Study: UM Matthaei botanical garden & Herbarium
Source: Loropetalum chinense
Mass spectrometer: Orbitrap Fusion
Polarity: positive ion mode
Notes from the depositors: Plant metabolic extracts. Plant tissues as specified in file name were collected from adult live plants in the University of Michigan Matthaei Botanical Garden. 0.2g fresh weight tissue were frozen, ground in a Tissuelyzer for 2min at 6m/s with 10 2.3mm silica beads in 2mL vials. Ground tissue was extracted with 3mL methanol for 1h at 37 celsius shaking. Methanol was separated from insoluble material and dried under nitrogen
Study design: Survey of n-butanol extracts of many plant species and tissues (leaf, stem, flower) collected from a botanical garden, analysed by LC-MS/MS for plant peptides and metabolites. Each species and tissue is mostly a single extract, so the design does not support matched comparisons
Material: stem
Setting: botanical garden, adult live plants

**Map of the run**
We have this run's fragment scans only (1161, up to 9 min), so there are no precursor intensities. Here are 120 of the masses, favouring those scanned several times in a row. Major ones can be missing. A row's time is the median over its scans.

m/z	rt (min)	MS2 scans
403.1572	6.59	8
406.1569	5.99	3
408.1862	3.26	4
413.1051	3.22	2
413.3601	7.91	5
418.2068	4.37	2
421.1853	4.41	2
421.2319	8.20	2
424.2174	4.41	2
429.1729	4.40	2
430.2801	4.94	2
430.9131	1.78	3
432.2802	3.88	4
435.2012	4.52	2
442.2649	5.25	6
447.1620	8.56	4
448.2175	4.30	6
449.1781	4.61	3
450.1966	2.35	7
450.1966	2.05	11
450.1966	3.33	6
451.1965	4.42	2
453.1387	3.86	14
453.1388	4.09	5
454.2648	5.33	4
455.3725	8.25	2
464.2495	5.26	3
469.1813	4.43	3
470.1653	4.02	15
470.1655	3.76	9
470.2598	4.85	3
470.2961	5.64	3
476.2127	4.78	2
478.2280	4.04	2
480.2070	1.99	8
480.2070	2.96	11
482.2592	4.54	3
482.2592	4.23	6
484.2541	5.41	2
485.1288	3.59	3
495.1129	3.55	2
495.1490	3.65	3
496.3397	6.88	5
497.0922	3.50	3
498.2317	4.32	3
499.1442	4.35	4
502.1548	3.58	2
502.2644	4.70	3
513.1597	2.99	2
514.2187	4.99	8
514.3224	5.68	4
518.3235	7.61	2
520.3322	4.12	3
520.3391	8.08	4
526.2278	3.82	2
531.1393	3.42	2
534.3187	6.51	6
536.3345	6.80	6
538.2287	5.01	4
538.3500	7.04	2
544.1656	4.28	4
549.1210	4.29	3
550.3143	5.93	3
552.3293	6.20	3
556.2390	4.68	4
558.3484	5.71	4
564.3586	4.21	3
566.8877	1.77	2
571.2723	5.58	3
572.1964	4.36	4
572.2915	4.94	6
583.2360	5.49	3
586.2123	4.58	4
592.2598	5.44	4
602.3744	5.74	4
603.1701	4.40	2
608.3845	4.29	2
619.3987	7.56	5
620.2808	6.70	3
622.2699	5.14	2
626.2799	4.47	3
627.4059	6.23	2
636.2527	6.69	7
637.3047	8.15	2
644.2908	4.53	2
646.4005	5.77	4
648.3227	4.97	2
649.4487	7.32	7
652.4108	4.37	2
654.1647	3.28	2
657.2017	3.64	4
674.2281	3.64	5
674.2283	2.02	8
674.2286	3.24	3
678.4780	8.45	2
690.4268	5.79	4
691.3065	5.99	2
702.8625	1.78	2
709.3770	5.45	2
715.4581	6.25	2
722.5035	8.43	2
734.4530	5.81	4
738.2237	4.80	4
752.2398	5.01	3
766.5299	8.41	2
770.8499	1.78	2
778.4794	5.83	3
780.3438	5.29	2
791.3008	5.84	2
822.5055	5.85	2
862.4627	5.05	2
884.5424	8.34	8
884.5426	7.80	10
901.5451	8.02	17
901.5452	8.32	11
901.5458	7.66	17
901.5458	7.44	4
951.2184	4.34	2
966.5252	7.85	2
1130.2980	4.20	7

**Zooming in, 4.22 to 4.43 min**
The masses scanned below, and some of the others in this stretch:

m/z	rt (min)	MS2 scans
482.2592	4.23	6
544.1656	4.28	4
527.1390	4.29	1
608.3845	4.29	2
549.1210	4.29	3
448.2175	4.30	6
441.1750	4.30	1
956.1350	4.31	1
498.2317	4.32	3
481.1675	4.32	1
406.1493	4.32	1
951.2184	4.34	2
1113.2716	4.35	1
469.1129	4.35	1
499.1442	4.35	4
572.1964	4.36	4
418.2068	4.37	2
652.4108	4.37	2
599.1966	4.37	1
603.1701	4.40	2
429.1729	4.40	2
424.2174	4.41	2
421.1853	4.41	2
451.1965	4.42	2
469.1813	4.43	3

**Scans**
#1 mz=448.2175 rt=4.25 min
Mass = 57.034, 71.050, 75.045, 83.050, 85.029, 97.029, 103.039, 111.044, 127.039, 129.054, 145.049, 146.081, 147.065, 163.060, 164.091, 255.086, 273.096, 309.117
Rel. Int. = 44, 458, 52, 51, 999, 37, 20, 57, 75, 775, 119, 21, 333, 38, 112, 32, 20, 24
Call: Tentatively CC1OC(OC2C(O)C(CO)OC(OCCc3ccccc3)C2O)C(O)C(O)C1O or a related isomer (C20H30O10, [M+NH4]+).
Annotated peaks: 164.091 = C6H14NO4+; 147.065 = C6H11O4+; 145.049 = C6H9O4+; 129.054 = C6H9O3+; 127.039 = C6H7O3+; 111.044 = C6H7O2+; 85.029 = C4H5O2+; 83.050 = C5H7O+; 75.045 = C3H7O2+; 71.050 = C4H7O+; 57.034 = C3H5O+

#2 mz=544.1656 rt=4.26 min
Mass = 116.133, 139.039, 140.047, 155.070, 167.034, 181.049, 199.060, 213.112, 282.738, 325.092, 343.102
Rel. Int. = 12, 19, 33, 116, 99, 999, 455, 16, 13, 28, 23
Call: Composition C23H30NO14+; not identified further. Class: Tannins.
Annotated peaks: 199.060 = C9H11O5+; 181.049 = C9H9O4+; 167.034 = C8H7O4+; 155.070 = C8H11O3+

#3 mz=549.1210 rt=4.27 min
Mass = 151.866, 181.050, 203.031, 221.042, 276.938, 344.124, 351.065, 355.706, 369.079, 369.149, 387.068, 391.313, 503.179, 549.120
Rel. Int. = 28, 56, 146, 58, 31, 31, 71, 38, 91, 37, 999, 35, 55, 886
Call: C23H26NaO14+; most likely C23H26O14 as [M+Na]+. No structure assigned.
Annotated peaks: 549.120 = C23H26NaO14+ (precursor); 387.068 = C17H16NaO9+; 369.079 = C14H18NaO10+; 221.042 = C9H10NaO5+; 203.031 = C9H8NaO4+; 181.050 = C9H9O4+
Candidates for C23H26O14 [M+Na]+, with the chance of each: COc1cc(C(=O)Oc2cc(O)cc(O)c2CC(=O)OC2OC(CO)C(O)C(O)C2O)cc(OC)c1O (in silico) (14%); COc1cc(C(=O)Oc2cc(OC3OC(CO)C(O)C(O)C3O)cc(O)c2CC(=O)O)cc(OC)c1O (in silico) (7%); not listed (79%)

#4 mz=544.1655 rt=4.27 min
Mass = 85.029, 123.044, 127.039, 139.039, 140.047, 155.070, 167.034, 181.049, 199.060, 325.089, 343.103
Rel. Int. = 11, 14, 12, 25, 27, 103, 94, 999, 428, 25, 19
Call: Elutes with scan 3, and together they fit one molecule, C23H26O14, as [M+Na]+ there and [M+NH4]+ here. That would make the ion C23H30NO14+.
Annotated peaks: 199.060 = C9H11O5+; 181.049 = C9H9O4+; 167.034 = C8H7O4+; 155.070 = C8H11O3+
Candidates for C23H26O14 [M+NH4]+, with the chance of each: COc1cc(C(=O)OCC2OC(Oc3c(O)cc(C(=O)O)cc3OC)C(O)C(O)C2O)cc(OC)c1O (in silico) (9%); COc1cc(C(=O)OCC2OC(Oc3ccc(C(=O)O)c(O)c3OC)C(O)C(O)C2O)cc(OC)c1O (in silico) (4%); COc1cc(C(=O)OCC2OC(Oc3cc(C(=O)O)cc(OC)c3O)C(O)C(O)C2O)cc(OC)c1O (in silico) (3%); not listed (84%)

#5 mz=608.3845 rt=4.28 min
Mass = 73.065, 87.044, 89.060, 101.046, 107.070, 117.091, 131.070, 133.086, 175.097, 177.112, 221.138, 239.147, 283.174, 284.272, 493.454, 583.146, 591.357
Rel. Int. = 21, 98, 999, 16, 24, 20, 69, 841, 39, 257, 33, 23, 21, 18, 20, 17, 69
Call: [M+NH4]+ of C26H54O14. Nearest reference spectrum HO-PEG13-OH, OCCOCCOCCOCCOCCOCCOCCOCCOCCOCCOCCOCCOCCO; the fit is partial, so an isomer is as likely.
Annotated peaks: 221.138 = C10H21O5+; 177.112 = C8H17O4+; 133.086 = C6H13O3+; 117.091 = C6H13O2+; 89.060 = C4H9O2+; 87.044 = C4H7O2+; 73.065 = C4H9O+

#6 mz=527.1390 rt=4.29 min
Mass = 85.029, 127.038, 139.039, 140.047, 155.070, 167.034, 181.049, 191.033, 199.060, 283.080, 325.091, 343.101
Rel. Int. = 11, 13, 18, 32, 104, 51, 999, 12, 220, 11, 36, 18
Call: Comes out with scan 3, and together they fit one molecule, C23H26O14, as [M+Na]+ there and [M+H]+ here. That would make the ion C23H27O14+.
Annotated peaks: 199.060 = C9H11O5+; 181.049 = C9H9O4+; 167.034 = C8H7O4+; 155.070 = C8H11O3+

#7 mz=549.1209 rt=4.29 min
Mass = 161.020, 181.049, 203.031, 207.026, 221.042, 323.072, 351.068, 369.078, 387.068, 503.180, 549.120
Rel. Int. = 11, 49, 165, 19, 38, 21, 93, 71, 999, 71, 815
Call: C23H26NaO14+; most likely C23H26O14 as [M+Na]+. No structure assigned.
Annotated peaks: 549.120 = C23H26NaO14+ (precursor); 387.068 = C17H16NaO9+; 369.078 = C14H18NaO10+; 351.068 = C14H16NaO9+; 203.031 = C9H8NaO4+
Candidates for C23H26O14 [M+Na]+, with the chance of each: COc1cc(C(=O)Oc2cc(O)cc(O)c2CC(=O)OC2OC(CO)C(O)C(O)C2O)cc(OC)c1O (in silico) (14%); COc1cc(C(=O)Oc2cc(OC3OC(CO)C(O)C(O)C3O)cc(O)c2CC(=O)O)cc(OC)c1O (in silico) (7%); not listed (79%)

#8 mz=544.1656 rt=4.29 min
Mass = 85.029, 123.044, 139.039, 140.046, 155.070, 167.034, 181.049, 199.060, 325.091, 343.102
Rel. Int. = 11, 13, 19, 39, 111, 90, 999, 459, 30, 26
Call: Comes out with scan 3, and together they fit one molecule, C23H26O14, as [M+Na]+ there and [M+NH4]+ here. So this ion is probably C23H30NO14+.
Annotated peaks: 199.060 = C9H11O5+; 181.049 = C9H9O4+; 167.034 = C8H7O4+; 155.070 = C8H11O3+

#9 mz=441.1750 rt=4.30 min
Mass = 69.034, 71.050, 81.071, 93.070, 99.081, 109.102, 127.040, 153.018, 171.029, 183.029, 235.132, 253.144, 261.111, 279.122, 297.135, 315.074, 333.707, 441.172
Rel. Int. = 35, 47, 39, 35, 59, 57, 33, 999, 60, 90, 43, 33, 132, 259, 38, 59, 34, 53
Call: Best ion formula, uncertain: C21H29O10+. Another ion of the same compound would help confirm this.
Annotated peaks: 441.172 = C21H29O10+ (precursor); 279.122 = C15H19O5+; 261.111 = C15H17O4+; 183.029 = C8H7O5+; 171.029 = C7H7O5+; 153.018 = C7H5O4+; 109.102 = C8H13+; 99.081 = C6H11O+; 71.050 = C4H7O+

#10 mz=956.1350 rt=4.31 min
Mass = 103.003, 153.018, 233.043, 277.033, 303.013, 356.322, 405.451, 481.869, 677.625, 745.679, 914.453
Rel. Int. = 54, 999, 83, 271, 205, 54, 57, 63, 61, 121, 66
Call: Tentatively Tellimagrandin II, O=C(OC1OC2COC(=O)c3cc(O)c(O)c(O)c3-c3c(cc(O)c(O)c3O)C(=O)OC2C(OC(=O)c2cc(O)c(O)c(O)c2)C1OC(=O)c1cc(O)c(O)c(O)c1)c1cc(O)c(O)c(O)c1 or a related isomer (C41H30O26, [M+NH4]+). Class: Tannins.
Annotated peaks: 277.033 = C13H9O7+; 153.018 = C7H5O4+; 103.003 = C3H3O4+
Candidates for C41H30O26 [M+NH4]+, with the chance of each: Tellimagrandin II, O=C(OC1OC2COC(=O)c3cc(O)c(O)c(O)c3-c3c(cc(O)c(O)c3O)C(=O)OC2C(OC(=O)c2cc(O)c(O)c(O)c2)C1OC(=O)c1cc(O)c(O)c(O)c1)c1cc(O)c(O)c(O)c1 (33%); Nupharin A, O=C(OCC1OC(OC(=O)c2cc(O)c(O)c(O)c2)C(OC(=O)c2cc(O)c(O)c(O)c2)C2OC(=O)c3cc(O)c(O)c(O)c3-c3c(cc(O)c(O)c3O)C(=O)OC12)c1cc(O)c(O)c(O)c1 (17%); Punicafolin, O=C(OC1OC2COC(=O)c3cc(O)c(O)c(O)c3-c3c(cc(O)c(O)c3O)C(=O)OC(C2OC(=O)c2cc(O)c(O)c(O)c2)C1OC(=O)c1cc(O)c(O)c(O)c1)c1cc(O)c(O)c(O)c1 (5%); O=C1C(O)=CC2C(=O)OC3C(OC(=O)c4cc(O)c(O)c(O)c4)OC(COC(=O)c4cc(O)c(O)c(O)c4)C(OC(=O)c4cc(O)c(O)c(O)c4C2=C1O)C3OC(=O)c1cc(O)c(O)c(O)c1 (4%); not listed (41%)

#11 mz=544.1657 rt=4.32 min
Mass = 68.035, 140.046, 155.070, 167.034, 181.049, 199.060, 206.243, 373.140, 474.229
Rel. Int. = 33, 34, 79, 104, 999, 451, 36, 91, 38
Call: Appears at about the same time as scan 3, and the two masses fit one molecule, C23H26O14, as [M+Na]+ there and [M+NH4]+ here. The ion is then C23H30NO14+.
Annotated peaks: 199.060 = C9H11O5+; 181.049 = C9H9O4+; 167.034 = C8H7O4+; 155.070 = C8H11O3+
Candidates for C23H26O14 [M+NH4]+, with the chance of each: COc1cc(C(=O)OCC2OC(Oc3c(O)cc(C(=O)O)cc3OC)C(O)C(O)C2O)cc(OC)c1O (in silico) (9%); COc1cc(C(=O)OCC2OC(Oc3ccc(C(=O)O)c(O)c3OC)C(O)C(O)C2O)cc(OC)c1O (in silico) (4%); COc1cc(C(=O)OCC2OC(Oc3cc(C(=O)O)cc(OC)c3O)C(O)C(O)C2O)cc(OC)c1O (in silico) (3%); not listed (84%)

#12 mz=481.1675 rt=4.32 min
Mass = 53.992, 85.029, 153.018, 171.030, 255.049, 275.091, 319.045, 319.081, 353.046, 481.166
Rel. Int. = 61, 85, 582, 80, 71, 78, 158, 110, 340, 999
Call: C21H30NaO11+; most likely C21H30O11 as [M+Na]+. No structure assigned. Another ion of the same compound would help confirm this.
Annotated peaks: 481.166 = C21H30NaO11+ (precursor); 275.091 = C15H15O5+; 255.049 = C11H11O7+; 153.018 = C7H5O4+; 85.029 = C4H5O2+

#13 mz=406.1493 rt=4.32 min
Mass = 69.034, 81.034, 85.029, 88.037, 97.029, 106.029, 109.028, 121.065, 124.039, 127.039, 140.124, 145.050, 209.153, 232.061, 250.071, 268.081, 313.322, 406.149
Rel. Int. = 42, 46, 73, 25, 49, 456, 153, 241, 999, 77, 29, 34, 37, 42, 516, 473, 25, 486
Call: Composition C20H24NO8+; not identified further.
Annotated peaks: 406.149 = C20H24NO8+ (precursor); 268.081 = C12H14NO6+; 250.071 = C12H12NO5+; 232.061 = C12H10NO4+; 127.039 = C6H7O3+; 124.039 = C6H6NO2+; 121.065 = C8H9O+; 109.028 = C6H5O2+; 106.029 = C6H4NO+; 97.029 = C5H5O2+; 85.029 = C4H5O2+; 81.034 = C5H5O+; 69.034 = C4H5O+

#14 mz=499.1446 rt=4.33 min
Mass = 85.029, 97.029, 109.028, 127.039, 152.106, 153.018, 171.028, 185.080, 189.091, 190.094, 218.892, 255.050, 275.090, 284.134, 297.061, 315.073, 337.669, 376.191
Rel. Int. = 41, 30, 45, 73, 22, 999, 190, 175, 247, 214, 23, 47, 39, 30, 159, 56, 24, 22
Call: C22H27O13+; most likely C22H26O13 as [M+H]+. No structure assigned.
Annotated peaks: 297.061 = C13H13O8+; 255.050 = C11H11O7+; 189.091 = C12H13O2+; 185.080 = C9H13O4+; 171.028 = C7H7O5+; 153.018 = C7H5O4+; 127.039 = C6H7O3+; 109.028 = C6H5O2+; 85.029 = C4H5O2+
Candidates for C22H26O13 [M+H]+, with the chance of each: COc1cc(OC2OC(COC(=O)c3cc(O)c(O)c(O)c3)C(O)C(O)C2O)cc(OC)c1OC (44%); COc1cc(OC)c(OC2OC(COC(=O)c3cc(O)c(O)c(O)c3)C(O)C(O)C2O)c(OC)c1 (3%); not listed (53%)

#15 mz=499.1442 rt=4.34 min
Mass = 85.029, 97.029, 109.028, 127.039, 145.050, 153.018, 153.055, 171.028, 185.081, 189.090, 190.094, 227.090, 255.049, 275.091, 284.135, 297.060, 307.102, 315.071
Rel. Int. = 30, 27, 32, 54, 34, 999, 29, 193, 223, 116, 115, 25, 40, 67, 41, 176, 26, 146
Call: C22H27O13+; most likely C22H26O13 as [M+H]+. No structure assigned. Class: Organooxygen compounds.
Annotated peaks: 315.071 = C13H15O9+; 297.060 = C13H13O8+; 275.091 = C15H15O5+; 189.090 = C12H13O2+; 185.081 = C9H13O4+; 171.028 = C7H7O5+; 153.018 = C7H5O4+; 127.039 = C6H7O3+
Candidates for C22H26O13 [M+H]+, with the chance of each: COc1cc(OC2OC(COC(=O)c3cc(O)c(O)c(O)c3)C(O)C(O)C2O)cc(OC)c1OC (44%); COc1cc(OC)c(OC2OC(COC(=O)c3cc(O)c(O)c(O)c3)C(O)C(O)C2O)c(OC)c1 (3%); not listed (53%)

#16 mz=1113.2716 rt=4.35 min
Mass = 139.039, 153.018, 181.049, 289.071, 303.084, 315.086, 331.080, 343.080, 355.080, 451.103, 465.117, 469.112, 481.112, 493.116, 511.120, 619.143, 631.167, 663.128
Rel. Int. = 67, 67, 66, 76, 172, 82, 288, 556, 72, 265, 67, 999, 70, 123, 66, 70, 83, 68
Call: Best ion formula, uncertain: C49H54NaO28+. Another ion of the same compound would help confirm this.
Annotated peaks: 631.167 = C30H31O15+; 511.120 = C24H24NaO11+; 493.116 = C17H26NaO15+; 481.112 = C25H21O10+; 451.103 = C24H19O9+; 355.080 = C19H15O7+; 343.080 = C18H15O7+; 331.080 = C17H15O7+; 315.086 = C17H15O6+; 303.084 = C14H16NaO6+; 289.071 = C15H13O6+; 181.049 = C9H9O4+; 153.018 = C7H5O4+; 139.039 = C7H7O3+

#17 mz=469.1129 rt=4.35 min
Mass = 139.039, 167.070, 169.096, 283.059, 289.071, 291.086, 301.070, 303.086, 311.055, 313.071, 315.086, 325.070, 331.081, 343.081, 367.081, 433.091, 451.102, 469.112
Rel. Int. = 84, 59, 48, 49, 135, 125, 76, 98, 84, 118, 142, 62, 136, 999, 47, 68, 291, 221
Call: Best ion formula, uncertain: C24H21O10+.
Annotated peaks: 469.112 = C24H21O10+ (precursor); 451.102 = C24H19O9+; 433.091 = C24H17O8+; 367.081 = C20H15O7+; 343.081 = C18H15O7+; 331.081 = C17H15O7+; 325.070 = C18H13O6+; 315.086 = C17H15O6+; 313.071 = C17H13O6+; 311.055 = C17H11O6+; 303.086 = C16H15O6+; 301.070 = C16H13O6+; 291.086 = C15H15O6+; 289.071 = C15H13O6+; 167.070 = C9H11O3+; 139.039 = C7H7O3+

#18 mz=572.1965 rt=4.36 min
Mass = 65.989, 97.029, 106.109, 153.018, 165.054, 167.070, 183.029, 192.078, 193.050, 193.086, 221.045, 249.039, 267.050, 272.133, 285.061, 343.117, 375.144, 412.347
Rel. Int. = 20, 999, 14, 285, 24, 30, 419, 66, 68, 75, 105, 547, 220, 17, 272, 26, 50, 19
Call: C25H34NO14+; most likely C25H30O14 as [M+NH4]+. No structure assigned.
Annotated peaks: 375.144 = C20H23O7+; 285.061 = C12H13O8+; 267.050 = C12H11O7+; 249.039 = C12H9O6+; 221.045 = C11H9O5+; 193.086 = C11H13O3+; 193.050 = C10H9O4+; 183.029 = C8H7O5+; 153.018 = C7H5O4+; 97.029 = C5H5O2+

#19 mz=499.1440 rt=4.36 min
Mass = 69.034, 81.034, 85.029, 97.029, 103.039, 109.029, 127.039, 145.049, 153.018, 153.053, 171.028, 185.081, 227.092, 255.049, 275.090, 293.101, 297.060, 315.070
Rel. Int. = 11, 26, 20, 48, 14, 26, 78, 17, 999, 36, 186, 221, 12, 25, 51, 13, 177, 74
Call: C22H27O13+; most likely C22H26O13 as [M+H]+. No structure assigned. Class: Organooxygen compounds.
Annotated peaks: 297.060 = C13H13O8+; 185.081 = C9H13O4+; 171.028 = C7H7O5+; 153.018 = C7H5O4+; 127.039 = C6H7O3+; 97.029 = C5H5O2+
Candidates for C22H26O13 [M+H]+, with the chance of each: COc1cc(OC2OC(COC(=O)c3cc(O)c(O)c(O)c3)C(O)C(O)C2O)cc(OC)c1OC (44%); COc1cc(OC)c(OC2OC(COC(=O)c3cc(O)c(O)c(O)c3)C(O)C(O)C2O)c(OC)c1 (3%); not listed (53%)

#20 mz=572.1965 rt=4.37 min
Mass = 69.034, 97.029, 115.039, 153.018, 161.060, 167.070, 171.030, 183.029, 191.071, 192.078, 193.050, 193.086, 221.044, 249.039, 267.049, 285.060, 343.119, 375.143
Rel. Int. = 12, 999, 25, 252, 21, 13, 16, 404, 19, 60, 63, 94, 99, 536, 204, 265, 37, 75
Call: C25H34NO14+; most likely C25H30O14 as [M+NH4]+. No structure assigned.
Annotated peaks: 375.143 = C20H23O7+; 285.060 = C12H13O8+; 267.049 = C12H11O7+; 249.039 = C12H9O6+; 221.044 = C11H9O5+; 193.086 = C11H13O3+; 193.050 = C10H9O4+; 183.029 = C8H7O5+; 153.018 = C7H5O4+; 97.029 = C5H5O2+

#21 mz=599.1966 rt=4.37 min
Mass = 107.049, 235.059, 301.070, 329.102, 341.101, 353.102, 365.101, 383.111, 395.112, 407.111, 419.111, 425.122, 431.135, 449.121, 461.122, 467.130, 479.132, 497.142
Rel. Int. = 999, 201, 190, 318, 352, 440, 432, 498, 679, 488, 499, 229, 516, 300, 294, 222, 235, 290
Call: Likely Phloretin + C-Hex, C-Hex, O=C(CCc1ccc(O)cc1)c1c(O)c(C2OC(CO)C(O)C(O)C2O)c(O)c(C2OC(CO)C(O)C(O)C2O)c1O (C27H34O15, [M+H]+).

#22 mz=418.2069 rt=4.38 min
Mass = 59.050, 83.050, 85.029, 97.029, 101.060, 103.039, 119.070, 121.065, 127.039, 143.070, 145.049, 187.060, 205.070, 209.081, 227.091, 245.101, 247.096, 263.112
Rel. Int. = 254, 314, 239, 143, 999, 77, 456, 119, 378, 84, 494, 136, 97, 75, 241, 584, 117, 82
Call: C19H32NO9+; most likely C19H28O9 as [M+NH4]+. No structure assigned.
Annotated peaks: 263.112 = C11H19O7+; 245.101 = C11H17O6+; 227.091 = C11H15O5+; 209.081 = C11H13O4+; 205.070 = C8H13O6+; 187.060 = C8H11O5+; 145.049 = C6H9O4+; 143.070 = C7H11O3+; 127.039 = C6H7O3+; 121.065 = C8H9O+; 119.070 = C5H11O3+; 103.039 = C4H7O3+; 101.060 = C5H9O2+; 97.029 = C5H5O2+; 85.029 = C4H5O2+; 83.050 = C5H7O+; 59.050 = C3H7O+

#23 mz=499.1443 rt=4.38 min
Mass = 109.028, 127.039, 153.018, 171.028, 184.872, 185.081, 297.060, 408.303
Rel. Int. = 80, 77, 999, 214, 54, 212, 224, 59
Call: Composition C22H27O13+; not identified further. Class: Organooxygen compounds.
Annotated peaks: 297.060 = C13H13O8+; 185.081 = C9H13O4+; 171.028 = C7H7O5+; 153.018 = C7H5O4+; 127.039 = C6H7O3+; 109.028 = C6H5O2+

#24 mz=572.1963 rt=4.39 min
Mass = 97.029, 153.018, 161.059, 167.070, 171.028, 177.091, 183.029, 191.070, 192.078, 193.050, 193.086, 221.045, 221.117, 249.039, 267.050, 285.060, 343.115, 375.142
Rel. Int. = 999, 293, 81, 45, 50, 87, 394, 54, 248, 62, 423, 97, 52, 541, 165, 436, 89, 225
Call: C25H34NO14+; most likely C25H30O14 as [M+NH4]+. No structure assigned.
Annotated peaks: 285.060 = C12H13O8+; 267.050 = C12H11O7+; 249.039 = C12H9O6+; 221.117 = C13H17O3+; 221.045 = C11H9O5+; 193.086 = C11H13O3+; 193.050 = C10H9O4+; 192.078 = C11H12O3+•; 191.070 = C11H11O3+; 183.029 = C8H7O5+; 177.091 = C11H13O2+; 171.028 = C7H7O5+; 167.070 = C9H11O3+; 161.059 = C10H9O2+; 153.018 = C7H5O4+; 97.029 = C5H5O2+

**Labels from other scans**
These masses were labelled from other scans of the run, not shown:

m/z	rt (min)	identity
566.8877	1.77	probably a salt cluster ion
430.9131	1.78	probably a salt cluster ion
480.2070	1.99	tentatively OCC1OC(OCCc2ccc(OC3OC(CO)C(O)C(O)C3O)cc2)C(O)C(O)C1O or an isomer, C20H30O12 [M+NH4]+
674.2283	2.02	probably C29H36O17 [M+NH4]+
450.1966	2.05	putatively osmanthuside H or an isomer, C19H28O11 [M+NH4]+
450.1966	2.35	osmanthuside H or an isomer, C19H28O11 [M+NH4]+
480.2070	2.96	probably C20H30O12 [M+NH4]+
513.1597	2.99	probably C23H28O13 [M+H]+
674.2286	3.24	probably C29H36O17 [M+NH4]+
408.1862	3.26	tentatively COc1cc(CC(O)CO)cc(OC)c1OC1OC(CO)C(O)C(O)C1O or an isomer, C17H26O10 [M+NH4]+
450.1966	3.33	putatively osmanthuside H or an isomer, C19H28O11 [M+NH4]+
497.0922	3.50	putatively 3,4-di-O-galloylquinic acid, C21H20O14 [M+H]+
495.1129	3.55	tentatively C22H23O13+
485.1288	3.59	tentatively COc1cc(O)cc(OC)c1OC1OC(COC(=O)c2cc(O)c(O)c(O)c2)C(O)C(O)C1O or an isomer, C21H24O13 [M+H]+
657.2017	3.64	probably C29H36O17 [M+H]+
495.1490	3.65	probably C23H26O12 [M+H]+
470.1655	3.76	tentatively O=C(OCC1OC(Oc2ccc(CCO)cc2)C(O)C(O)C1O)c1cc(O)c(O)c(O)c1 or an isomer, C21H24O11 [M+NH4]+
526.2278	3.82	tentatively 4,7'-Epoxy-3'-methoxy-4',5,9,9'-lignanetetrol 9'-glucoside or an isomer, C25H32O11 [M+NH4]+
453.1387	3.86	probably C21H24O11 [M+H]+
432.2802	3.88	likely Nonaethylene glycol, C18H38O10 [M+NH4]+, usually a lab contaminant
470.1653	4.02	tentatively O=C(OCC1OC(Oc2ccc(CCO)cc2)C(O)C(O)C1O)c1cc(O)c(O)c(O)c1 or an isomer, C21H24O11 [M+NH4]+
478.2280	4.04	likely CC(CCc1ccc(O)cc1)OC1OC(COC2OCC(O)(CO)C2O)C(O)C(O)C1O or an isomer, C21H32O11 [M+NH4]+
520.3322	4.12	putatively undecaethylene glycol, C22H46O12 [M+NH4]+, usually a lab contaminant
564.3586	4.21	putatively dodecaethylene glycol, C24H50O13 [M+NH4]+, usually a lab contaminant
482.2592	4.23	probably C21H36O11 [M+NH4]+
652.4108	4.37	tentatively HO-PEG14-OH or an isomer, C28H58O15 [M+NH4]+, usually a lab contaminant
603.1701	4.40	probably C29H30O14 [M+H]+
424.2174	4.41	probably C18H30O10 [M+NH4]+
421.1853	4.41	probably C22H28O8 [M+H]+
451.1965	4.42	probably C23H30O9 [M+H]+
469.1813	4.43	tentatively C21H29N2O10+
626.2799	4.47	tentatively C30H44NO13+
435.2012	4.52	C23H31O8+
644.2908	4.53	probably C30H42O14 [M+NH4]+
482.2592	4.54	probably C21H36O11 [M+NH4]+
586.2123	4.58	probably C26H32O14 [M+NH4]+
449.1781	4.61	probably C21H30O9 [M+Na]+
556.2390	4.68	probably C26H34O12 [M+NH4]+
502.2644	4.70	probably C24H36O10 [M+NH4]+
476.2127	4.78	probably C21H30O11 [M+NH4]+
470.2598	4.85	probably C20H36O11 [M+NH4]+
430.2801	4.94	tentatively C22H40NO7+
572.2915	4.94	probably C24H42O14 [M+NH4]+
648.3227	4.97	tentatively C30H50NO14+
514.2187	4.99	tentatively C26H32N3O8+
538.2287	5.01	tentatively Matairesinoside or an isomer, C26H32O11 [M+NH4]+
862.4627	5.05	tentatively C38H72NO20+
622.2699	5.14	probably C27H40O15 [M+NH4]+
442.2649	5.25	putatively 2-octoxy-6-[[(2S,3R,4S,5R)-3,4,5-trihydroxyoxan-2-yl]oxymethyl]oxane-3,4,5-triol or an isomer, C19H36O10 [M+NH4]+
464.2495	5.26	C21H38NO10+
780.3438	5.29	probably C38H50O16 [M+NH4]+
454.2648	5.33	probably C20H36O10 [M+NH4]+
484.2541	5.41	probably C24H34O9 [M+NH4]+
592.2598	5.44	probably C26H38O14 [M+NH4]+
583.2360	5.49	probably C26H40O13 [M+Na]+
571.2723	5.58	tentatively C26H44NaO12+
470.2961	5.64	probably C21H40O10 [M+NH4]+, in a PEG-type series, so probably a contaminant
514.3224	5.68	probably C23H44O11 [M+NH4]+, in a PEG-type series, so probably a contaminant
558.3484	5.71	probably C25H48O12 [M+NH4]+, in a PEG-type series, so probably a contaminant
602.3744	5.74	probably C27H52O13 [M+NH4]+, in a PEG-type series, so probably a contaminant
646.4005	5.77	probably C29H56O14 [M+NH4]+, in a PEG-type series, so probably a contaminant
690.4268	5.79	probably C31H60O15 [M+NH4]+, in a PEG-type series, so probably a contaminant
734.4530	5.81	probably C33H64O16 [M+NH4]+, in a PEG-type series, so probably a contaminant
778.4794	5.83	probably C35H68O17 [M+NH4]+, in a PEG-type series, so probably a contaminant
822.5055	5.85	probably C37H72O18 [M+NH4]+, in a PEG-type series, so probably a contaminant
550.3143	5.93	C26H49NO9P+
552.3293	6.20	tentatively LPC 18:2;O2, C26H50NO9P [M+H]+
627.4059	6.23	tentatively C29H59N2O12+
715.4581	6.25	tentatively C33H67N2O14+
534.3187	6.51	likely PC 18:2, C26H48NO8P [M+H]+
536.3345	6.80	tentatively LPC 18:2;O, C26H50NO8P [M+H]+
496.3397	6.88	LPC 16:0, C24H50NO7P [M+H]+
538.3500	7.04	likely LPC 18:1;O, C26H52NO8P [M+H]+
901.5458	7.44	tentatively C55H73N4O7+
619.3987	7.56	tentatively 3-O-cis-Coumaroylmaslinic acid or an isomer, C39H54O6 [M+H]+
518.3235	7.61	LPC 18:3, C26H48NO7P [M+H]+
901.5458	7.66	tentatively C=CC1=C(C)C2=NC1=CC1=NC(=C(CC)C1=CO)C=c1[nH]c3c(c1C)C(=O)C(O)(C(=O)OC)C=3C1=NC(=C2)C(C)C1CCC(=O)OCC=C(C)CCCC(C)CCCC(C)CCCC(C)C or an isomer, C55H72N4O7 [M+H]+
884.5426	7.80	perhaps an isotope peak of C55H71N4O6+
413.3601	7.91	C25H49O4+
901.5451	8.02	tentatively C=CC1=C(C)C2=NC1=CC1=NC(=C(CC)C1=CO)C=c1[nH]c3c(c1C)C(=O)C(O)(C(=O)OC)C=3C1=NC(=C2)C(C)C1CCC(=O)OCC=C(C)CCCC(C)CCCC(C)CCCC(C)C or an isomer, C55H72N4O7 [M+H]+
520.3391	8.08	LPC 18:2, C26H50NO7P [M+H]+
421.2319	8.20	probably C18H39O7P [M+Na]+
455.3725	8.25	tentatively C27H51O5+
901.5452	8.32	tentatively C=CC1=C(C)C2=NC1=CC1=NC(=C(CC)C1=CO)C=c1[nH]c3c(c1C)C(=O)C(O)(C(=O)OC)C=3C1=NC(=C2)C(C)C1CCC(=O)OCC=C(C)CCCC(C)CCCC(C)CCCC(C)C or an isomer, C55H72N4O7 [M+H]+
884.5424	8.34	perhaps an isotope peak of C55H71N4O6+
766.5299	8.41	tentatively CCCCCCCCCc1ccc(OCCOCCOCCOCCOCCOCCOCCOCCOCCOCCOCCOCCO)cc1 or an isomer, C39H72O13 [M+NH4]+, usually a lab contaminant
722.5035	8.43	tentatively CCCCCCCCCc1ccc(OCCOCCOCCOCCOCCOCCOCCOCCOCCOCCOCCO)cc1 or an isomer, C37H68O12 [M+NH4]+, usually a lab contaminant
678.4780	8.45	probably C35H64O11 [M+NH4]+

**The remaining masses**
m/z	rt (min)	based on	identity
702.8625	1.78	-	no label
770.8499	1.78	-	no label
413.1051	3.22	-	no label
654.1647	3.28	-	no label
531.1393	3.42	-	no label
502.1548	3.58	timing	probably [M+NH4]+ of the molecule that gives 485.1288 (C21H24O13)
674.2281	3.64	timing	probably [M+NH4]+ of the molecule that gives 657.2017 (C29H36O17)
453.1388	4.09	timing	probably [M+H]+ of the molecule that gives 470.1653 (C21H24O11)
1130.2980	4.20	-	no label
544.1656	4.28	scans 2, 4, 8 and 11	probably C23H26O14 [M+NH4]+
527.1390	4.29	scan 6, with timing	probably [M+H]+ of the molecule that gives 544.1656 (C23H26O14)
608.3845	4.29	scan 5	tentatively HO-PEG13-OH or an isomer, C26H54O14 [M+NH4]+, usually a lab contaminant
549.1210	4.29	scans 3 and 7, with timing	probably [M+Na]+ of the molecule that gives 544.1656 (C23H26O14)
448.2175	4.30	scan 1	tentatively CC1OC(OC2C(O)C(CO)OC(OCCc3ccccc3)C2O)C(O)C(O)C1O or an isomer, C20H30O10 [M+NH4]+
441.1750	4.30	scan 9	tentatively C21H29O10+
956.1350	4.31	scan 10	tentatively Tellimagrandin II or an isomer, C41H30O26 [M+NH4]+
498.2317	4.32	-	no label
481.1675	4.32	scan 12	probably C21H30O11 [M+Na]+
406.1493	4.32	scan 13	C20H24NO8+
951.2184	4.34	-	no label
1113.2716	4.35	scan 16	tentatively C49H54NaO28+
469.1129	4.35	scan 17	tentatively C24H21O10+
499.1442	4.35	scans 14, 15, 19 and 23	probably C22H26O13 [M+H]+
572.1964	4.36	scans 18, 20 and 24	probably C25H30O14 [M+NH4]+
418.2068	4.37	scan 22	probably C19H28O9 [M+NH4]+
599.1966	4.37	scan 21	likely Phloretin + C-Hex, C-Hex, C27H34O15 [M+H]+
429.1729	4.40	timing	probably [M+Na]+ of the molecule that gives 424.2174 (C18H30O10)
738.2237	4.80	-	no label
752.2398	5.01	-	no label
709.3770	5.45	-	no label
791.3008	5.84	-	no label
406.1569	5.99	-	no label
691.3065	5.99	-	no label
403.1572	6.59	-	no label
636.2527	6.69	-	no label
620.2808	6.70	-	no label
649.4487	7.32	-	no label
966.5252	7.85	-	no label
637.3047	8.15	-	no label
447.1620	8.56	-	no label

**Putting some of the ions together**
- At 3.59 min, 2 masses probably come from one molecule, tentatively COc1cc(O)cc(OC)c1OC1OC(COC(=O)c2cc(O)c(O)c(O)c2)C(O)C(O)C1O or an isomer (C21H24O13): 485.1288 [M+H]+ and 502.1548 [M+NH4]+.
- At 3.64 min, 2 masses probably come from one molecule, C29H36O17: 657.2017 [M+H]+ and 674.2281 [M+NH4]+.
- At 4.02 min, 2 masses probably come from one molecule, tentatively O=C(OCC1OC(Oc2ccc(CCO)cc2)C(O)C(O)C1O)c1cc(O)c(O)c(O)c1 or an isomer (C21H24O11): 470.1653 [M+NH4]+ and 453.1388 [M+H]+.
- At 4.28 min, 3 masses probably come from one molecule, C23H26O14: 544.1656 [M+NH4]+, 527.1390 [M+H]+ and 549.1210 [M+Na]+.
- At 4.41 min, 2 masses probably come from one molecule, C18H30O10: 424.2174 [M+NH4]+ and 429.1729 [M+Na]+.